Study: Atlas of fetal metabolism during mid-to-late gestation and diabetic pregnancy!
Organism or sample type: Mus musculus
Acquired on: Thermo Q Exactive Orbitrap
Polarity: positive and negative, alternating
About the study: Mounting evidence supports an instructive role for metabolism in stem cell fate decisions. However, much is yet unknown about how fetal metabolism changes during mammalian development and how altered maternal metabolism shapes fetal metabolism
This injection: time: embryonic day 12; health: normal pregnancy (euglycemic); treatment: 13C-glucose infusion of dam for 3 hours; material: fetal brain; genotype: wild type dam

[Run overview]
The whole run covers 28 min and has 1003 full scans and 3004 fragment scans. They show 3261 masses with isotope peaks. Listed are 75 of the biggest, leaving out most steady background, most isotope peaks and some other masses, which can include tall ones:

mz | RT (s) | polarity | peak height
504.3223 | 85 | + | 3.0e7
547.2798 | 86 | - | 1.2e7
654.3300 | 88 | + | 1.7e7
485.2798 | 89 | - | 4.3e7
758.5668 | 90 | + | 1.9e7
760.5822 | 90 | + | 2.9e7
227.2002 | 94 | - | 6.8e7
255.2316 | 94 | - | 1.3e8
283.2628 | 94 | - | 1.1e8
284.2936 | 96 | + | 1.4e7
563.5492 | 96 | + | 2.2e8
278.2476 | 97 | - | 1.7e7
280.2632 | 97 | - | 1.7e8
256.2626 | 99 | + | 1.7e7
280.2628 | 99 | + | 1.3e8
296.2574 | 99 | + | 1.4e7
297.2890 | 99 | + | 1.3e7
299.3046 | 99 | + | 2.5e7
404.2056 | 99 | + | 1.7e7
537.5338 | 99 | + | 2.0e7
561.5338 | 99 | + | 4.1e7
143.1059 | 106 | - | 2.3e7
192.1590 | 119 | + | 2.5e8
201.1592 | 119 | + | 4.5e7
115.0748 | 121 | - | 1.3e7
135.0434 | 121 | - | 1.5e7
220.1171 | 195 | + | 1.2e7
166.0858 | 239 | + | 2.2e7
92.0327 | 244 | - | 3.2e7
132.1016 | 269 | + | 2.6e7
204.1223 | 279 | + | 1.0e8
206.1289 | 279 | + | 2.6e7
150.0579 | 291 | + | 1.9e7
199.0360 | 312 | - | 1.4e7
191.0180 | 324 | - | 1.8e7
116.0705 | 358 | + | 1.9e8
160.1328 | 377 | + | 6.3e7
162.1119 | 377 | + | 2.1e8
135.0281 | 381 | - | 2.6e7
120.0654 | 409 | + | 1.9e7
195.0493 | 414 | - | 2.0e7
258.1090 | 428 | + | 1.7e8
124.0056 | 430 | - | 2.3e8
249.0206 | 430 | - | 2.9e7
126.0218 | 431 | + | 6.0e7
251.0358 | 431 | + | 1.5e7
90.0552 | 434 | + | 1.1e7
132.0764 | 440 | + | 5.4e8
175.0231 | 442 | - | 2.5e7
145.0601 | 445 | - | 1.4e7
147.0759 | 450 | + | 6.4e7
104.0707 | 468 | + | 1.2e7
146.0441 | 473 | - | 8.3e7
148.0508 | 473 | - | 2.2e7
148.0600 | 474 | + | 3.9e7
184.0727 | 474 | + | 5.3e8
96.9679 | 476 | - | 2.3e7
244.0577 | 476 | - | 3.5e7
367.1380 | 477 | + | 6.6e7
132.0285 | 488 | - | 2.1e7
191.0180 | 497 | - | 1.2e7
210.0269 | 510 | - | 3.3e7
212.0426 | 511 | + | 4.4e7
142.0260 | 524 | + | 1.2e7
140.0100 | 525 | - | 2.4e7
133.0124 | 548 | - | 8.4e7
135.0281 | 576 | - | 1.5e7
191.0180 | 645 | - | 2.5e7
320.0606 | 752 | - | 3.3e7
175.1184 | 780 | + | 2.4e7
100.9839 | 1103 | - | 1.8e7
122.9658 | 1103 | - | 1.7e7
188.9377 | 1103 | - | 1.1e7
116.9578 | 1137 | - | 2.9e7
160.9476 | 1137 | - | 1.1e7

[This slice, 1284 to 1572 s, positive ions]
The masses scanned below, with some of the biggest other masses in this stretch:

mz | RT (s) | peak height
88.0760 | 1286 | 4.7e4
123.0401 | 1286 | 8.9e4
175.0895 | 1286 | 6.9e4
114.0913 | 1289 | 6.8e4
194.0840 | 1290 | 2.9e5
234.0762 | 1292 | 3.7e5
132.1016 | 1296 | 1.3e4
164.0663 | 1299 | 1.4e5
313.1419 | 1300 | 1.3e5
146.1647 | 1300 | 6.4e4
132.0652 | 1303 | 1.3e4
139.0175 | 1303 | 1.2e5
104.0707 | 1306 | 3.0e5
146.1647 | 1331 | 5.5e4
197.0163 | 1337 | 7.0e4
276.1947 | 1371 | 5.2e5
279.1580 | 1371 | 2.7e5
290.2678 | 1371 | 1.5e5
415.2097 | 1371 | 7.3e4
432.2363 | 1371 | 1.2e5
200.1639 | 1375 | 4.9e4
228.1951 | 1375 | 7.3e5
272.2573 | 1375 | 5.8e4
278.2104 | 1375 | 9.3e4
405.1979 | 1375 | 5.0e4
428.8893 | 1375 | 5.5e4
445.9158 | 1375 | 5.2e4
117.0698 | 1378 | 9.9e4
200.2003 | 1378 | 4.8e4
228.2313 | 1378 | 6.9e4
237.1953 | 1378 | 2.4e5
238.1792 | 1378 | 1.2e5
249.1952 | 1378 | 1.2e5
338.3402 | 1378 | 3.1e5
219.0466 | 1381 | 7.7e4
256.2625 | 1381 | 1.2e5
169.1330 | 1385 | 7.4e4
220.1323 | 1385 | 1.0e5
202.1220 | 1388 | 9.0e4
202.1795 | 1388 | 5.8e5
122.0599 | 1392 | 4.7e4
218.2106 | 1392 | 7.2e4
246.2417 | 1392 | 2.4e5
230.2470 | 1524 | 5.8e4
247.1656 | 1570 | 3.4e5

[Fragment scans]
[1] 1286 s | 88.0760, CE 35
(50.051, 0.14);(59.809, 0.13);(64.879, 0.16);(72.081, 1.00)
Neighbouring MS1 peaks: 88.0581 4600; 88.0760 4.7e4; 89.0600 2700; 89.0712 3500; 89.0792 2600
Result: The ion is C4H10NO+. A better scan would help confirm this.

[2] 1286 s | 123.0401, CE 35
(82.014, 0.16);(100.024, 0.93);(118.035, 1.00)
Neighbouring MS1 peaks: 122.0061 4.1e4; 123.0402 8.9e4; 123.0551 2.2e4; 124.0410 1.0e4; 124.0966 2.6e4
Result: Reads as magnesium adduct ion (MgC4H7N2O+). Estimated probability 0.90.

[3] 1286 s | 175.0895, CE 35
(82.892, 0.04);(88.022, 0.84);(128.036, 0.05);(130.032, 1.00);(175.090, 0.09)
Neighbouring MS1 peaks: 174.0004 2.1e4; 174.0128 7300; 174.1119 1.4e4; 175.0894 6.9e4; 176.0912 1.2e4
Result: C7H15N2OS+; most likely C7H14N2OS as [M+H]+. No structure assigned. Estimated probability 0.74.
Annotated peaks: 88.022: C3H6NS+ (loss of C4H9NO); 130.032: C5H8NOS+ (loss of C2H7N); 175.090: precursor
Candidates for C7H14N2OS [M+H]+, with the chance of each: N,N-dimethylmorpholine-4-carbothioamide, CN(C)C(=S)N1CCOCC1, p=0.37; 1,1,3-trimethyl-3-(2-oxopropyl)thiourea, CC(=O)CN(C)C(=S)N(C)C, p=0.06; none of these, p=0.57

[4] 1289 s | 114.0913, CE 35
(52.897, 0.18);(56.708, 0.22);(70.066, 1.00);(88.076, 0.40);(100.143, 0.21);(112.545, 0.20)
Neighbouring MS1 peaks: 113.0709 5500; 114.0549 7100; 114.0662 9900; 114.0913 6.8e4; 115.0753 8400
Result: C6H12NO+; most likely C6H11NO as [M+H]+. No structure assigned. Estimated probability 0.73.
Annotated peaks: 70.066: C4H8N+ (loss of C2H4O); 88.076: C4H10NO+ (loss of C2H2)
Candidates for C6H11NO [M+H]+, with the chance of each: 2,4,5-trimethyl-2,5-dihydro-1,3-oxazole, CC1=NC(C)OC1C, p=0.28; none of these, p=0.72

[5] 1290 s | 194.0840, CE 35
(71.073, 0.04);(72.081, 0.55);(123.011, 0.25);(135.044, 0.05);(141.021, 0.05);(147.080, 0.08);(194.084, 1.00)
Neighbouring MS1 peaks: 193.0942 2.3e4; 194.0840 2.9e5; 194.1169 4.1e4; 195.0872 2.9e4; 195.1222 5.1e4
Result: Tentative composition C7H16NO3S+. Estimated probability 0.77.
Annotated peaks: 72.081: C4H10N+ (loss of C3H6O3S); 123.011: C3H7O3S+ (loss of C4H9N); 194.084: precursor

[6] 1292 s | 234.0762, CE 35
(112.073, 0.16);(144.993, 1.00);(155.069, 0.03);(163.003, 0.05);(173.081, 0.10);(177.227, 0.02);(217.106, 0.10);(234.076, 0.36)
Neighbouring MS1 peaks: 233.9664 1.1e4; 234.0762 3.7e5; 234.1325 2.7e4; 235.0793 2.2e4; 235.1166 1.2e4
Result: Tentatively C[N+](C)(CCO)CCCS(=O)(=O)[O-] (C7H17NO4S, [M+Na]+). Estimated probability 0.59. Likely class: Organic sulfonic acids and derivatives.
Annotated peaks: 112.073: C4H11NNaO+ (loss of C3H6O3S); 144.993: C3H6NaO3S+ (loss of C4H11NO); 163.003: C3H8NaO4S+ (loss of C4H9N); 234.076: precursor
Candidates for C7H17NO4S [M+Na]+, with the chance of each: C[N+](C)(CCO)CCCS(=O)(=O)[O-], p=0.59; none of these, p=0.41

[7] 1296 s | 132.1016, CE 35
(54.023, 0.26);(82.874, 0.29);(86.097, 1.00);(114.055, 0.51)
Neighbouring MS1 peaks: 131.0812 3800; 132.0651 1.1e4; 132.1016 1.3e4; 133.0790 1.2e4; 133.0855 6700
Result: C6H14NO2+; most likely C6H13NO2 as [M+H]+. No structure assigned. The spectrum may be mixed.

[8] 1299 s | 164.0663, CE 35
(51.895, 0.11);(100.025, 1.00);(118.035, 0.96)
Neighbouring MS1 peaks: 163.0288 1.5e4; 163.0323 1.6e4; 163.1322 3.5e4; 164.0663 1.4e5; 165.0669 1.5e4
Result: Reads as magnesium adduct ion (MgC6H10N3O+). A better scan would help confirm this. Estimated probability 0.86.

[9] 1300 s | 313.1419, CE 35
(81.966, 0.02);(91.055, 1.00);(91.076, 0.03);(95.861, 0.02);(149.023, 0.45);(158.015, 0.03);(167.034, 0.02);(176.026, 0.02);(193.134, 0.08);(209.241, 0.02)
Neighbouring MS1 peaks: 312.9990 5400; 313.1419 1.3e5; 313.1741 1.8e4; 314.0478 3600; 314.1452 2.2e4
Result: [M+H]+ of C19H20O4; probably Benzyl butyl phthalate, CCCCOC(=O)c1ccccc1C(=O)OCc1ccccc1 or a near isomer. Estimated probability 0.86. Likely class: Benzene and substituted derivatives.
Annotated peaks: 91.055: C7H7+; 149.023: C8H5O3+ (loss of C11H16O)

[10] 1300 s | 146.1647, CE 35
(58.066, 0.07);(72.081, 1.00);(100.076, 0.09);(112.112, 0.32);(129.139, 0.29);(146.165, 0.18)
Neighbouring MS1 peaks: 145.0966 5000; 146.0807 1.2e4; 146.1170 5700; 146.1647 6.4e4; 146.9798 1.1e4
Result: [M+H]+ of C7H19N3; probably spermidine, NCCCCNCCCN or a near isomer. Estimated probability 0.70. Likely class: Organonitrogen compounds.
Annotated peaks: 58.066: C3H8N+ (loss of C4H12N2); 72.081: C4H10N+ (loss of C3H10N2); 129.139: C7H17N2+ (loss of NH3); 146.165: precursor
Candidates for C7H19N3 [M+H]+, with the chance of each: spermidine, NCCCCNCCCN, p=0.39; none of these, p=0.61

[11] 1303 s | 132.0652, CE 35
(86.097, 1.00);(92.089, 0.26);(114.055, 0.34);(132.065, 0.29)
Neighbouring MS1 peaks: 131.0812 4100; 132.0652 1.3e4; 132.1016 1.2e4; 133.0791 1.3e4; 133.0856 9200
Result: Tentative composition C5H10NO3+. Some main peaks are unassigned, so the spectrum may be mixed. The spectrum may be mixed.

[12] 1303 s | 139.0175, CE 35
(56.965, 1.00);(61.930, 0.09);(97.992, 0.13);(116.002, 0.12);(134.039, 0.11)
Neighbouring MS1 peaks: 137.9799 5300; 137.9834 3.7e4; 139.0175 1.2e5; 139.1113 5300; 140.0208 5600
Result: Reads as calcium adduct ion (CaC4H7N2O+). A better scan would help confirm this. Estimated probability 0.90.

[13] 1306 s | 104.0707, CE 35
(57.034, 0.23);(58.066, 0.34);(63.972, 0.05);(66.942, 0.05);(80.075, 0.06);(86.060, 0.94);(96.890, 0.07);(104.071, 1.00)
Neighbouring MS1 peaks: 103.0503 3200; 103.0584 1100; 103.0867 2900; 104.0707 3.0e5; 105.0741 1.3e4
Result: Tentatively 3-aminoisobutanoic acid, CC(CN)C(=O)O (C4H9NO2, [M+H]+). Estimated probability 0.62.
Annotated peaks: 57.034: C3H5O+ (loss of CH5NO); 58.066: C3H8N+ (loss of CH2O2); 86.060: C4H8NO+ (loss of H2O); 104.071: precursor
Candidates for C4H9NO2 [M+H]+, with the chance of each: 3-aminoisobutanoic acid, CC(CN)C(=O)O, p=0.62; none of these, p=0.38

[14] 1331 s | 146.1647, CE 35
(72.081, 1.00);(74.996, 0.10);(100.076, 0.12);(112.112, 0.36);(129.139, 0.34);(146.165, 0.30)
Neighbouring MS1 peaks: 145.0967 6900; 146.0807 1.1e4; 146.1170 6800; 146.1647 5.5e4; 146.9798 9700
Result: C7H20N3+; most likely C7H19N3 as [M+H]+. No structure assigned. Estimated probability 0.93. Likely class: Organonitrogen compounds.
Annotated peaks: 72.081: C4H10N+ (loss of C3H10N2); 129.139: C7H17N2+ (loss of NH3); 146.165: precursor

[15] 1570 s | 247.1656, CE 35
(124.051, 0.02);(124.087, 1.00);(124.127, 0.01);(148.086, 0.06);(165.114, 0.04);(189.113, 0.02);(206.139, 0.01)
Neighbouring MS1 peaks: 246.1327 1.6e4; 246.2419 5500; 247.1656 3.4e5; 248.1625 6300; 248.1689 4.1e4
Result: The ion is C12H19N6+. Another ion of the same compound would help confirm this. Estimated probability 0.98.
Annotated peaks: 124.087: C6H10N3+ (loss of C6H9N3); 148.086: C8H10N3+ (loss of C4H9N3)

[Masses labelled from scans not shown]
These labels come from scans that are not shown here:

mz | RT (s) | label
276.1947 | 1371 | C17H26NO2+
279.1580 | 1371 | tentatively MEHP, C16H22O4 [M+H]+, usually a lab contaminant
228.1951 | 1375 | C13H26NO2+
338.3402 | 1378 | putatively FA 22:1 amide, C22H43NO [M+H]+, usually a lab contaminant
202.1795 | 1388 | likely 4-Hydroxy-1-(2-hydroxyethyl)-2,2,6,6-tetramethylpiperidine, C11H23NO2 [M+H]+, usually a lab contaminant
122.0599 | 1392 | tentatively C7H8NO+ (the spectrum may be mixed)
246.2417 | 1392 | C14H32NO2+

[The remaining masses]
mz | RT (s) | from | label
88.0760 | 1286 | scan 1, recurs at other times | probably C4H10NO+ (perhaps background, or a peak's tail)
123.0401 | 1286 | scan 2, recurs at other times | probably a magnesium adduct ion (perhaps background, or a peak's tail)
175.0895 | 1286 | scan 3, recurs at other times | probably C7H14N2OS [M+H]+ (perhaps background, or a peak's tail)
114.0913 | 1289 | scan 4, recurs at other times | probably C6H11NO [M+H]+ (perhaps background, or a peak's tail)
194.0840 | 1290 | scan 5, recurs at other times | tentatively C7H16NO3S+ (perhaps background, or a peak's tail)
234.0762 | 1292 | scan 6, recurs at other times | tentatively C[N+](C)(CCO)CCCS(=O)(=O)[O-], C7H17NO4S [M+Na]+, usually a lab contaminant (perhaps background, or a peak's tail)
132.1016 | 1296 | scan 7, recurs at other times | probably C6H13NO2 [M+H]+ (the spectrum may be mixed) (perhaps background, or a peak's tail)
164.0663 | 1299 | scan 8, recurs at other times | probably a magnesium adduct ion (perhaps background, or a peak's tail)
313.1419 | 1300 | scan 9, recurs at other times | likely Benzyl butyl phthalate or an isomer, C19H20O4 [M+H]+, usually a lab contaminant (perhaps background, or a peak's tail)
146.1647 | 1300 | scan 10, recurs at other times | likely spermidine or an isomer, C7H19N3 [M+H]+ (perhaps background, or a peak's tail)
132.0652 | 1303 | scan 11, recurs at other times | tentatively C5H10NO3+ (the spectrum may be mixed) (perhaps background, or a peak's tail)
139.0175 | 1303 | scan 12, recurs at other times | probably a calcium adduct ion (perhaps background, or a peak's tail)
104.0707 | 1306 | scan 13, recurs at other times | tentatively 3-aminoisobutanoic acid, C4H9NO2 [M+H]+ (perhaps background, or a peak's tail)
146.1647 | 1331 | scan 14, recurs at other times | probably C7H19N3 [M+H]+ (perhaps background, or a peak's tail)
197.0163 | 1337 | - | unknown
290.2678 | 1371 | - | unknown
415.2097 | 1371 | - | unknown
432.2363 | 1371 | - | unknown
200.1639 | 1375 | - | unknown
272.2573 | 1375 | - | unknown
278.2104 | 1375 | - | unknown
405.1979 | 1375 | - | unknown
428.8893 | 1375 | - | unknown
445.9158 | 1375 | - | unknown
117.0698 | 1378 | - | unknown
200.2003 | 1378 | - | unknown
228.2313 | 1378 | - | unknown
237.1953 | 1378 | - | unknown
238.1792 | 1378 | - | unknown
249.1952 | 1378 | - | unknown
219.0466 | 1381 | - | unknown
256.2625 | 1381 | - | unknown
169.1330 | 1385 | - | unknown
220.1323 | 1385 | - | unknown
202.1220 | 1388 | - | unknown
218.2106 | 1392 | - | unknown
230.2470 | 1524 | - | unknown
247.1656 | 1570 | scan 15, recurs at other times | probably C12H19N6+ (perhaps background, or a peak's tail)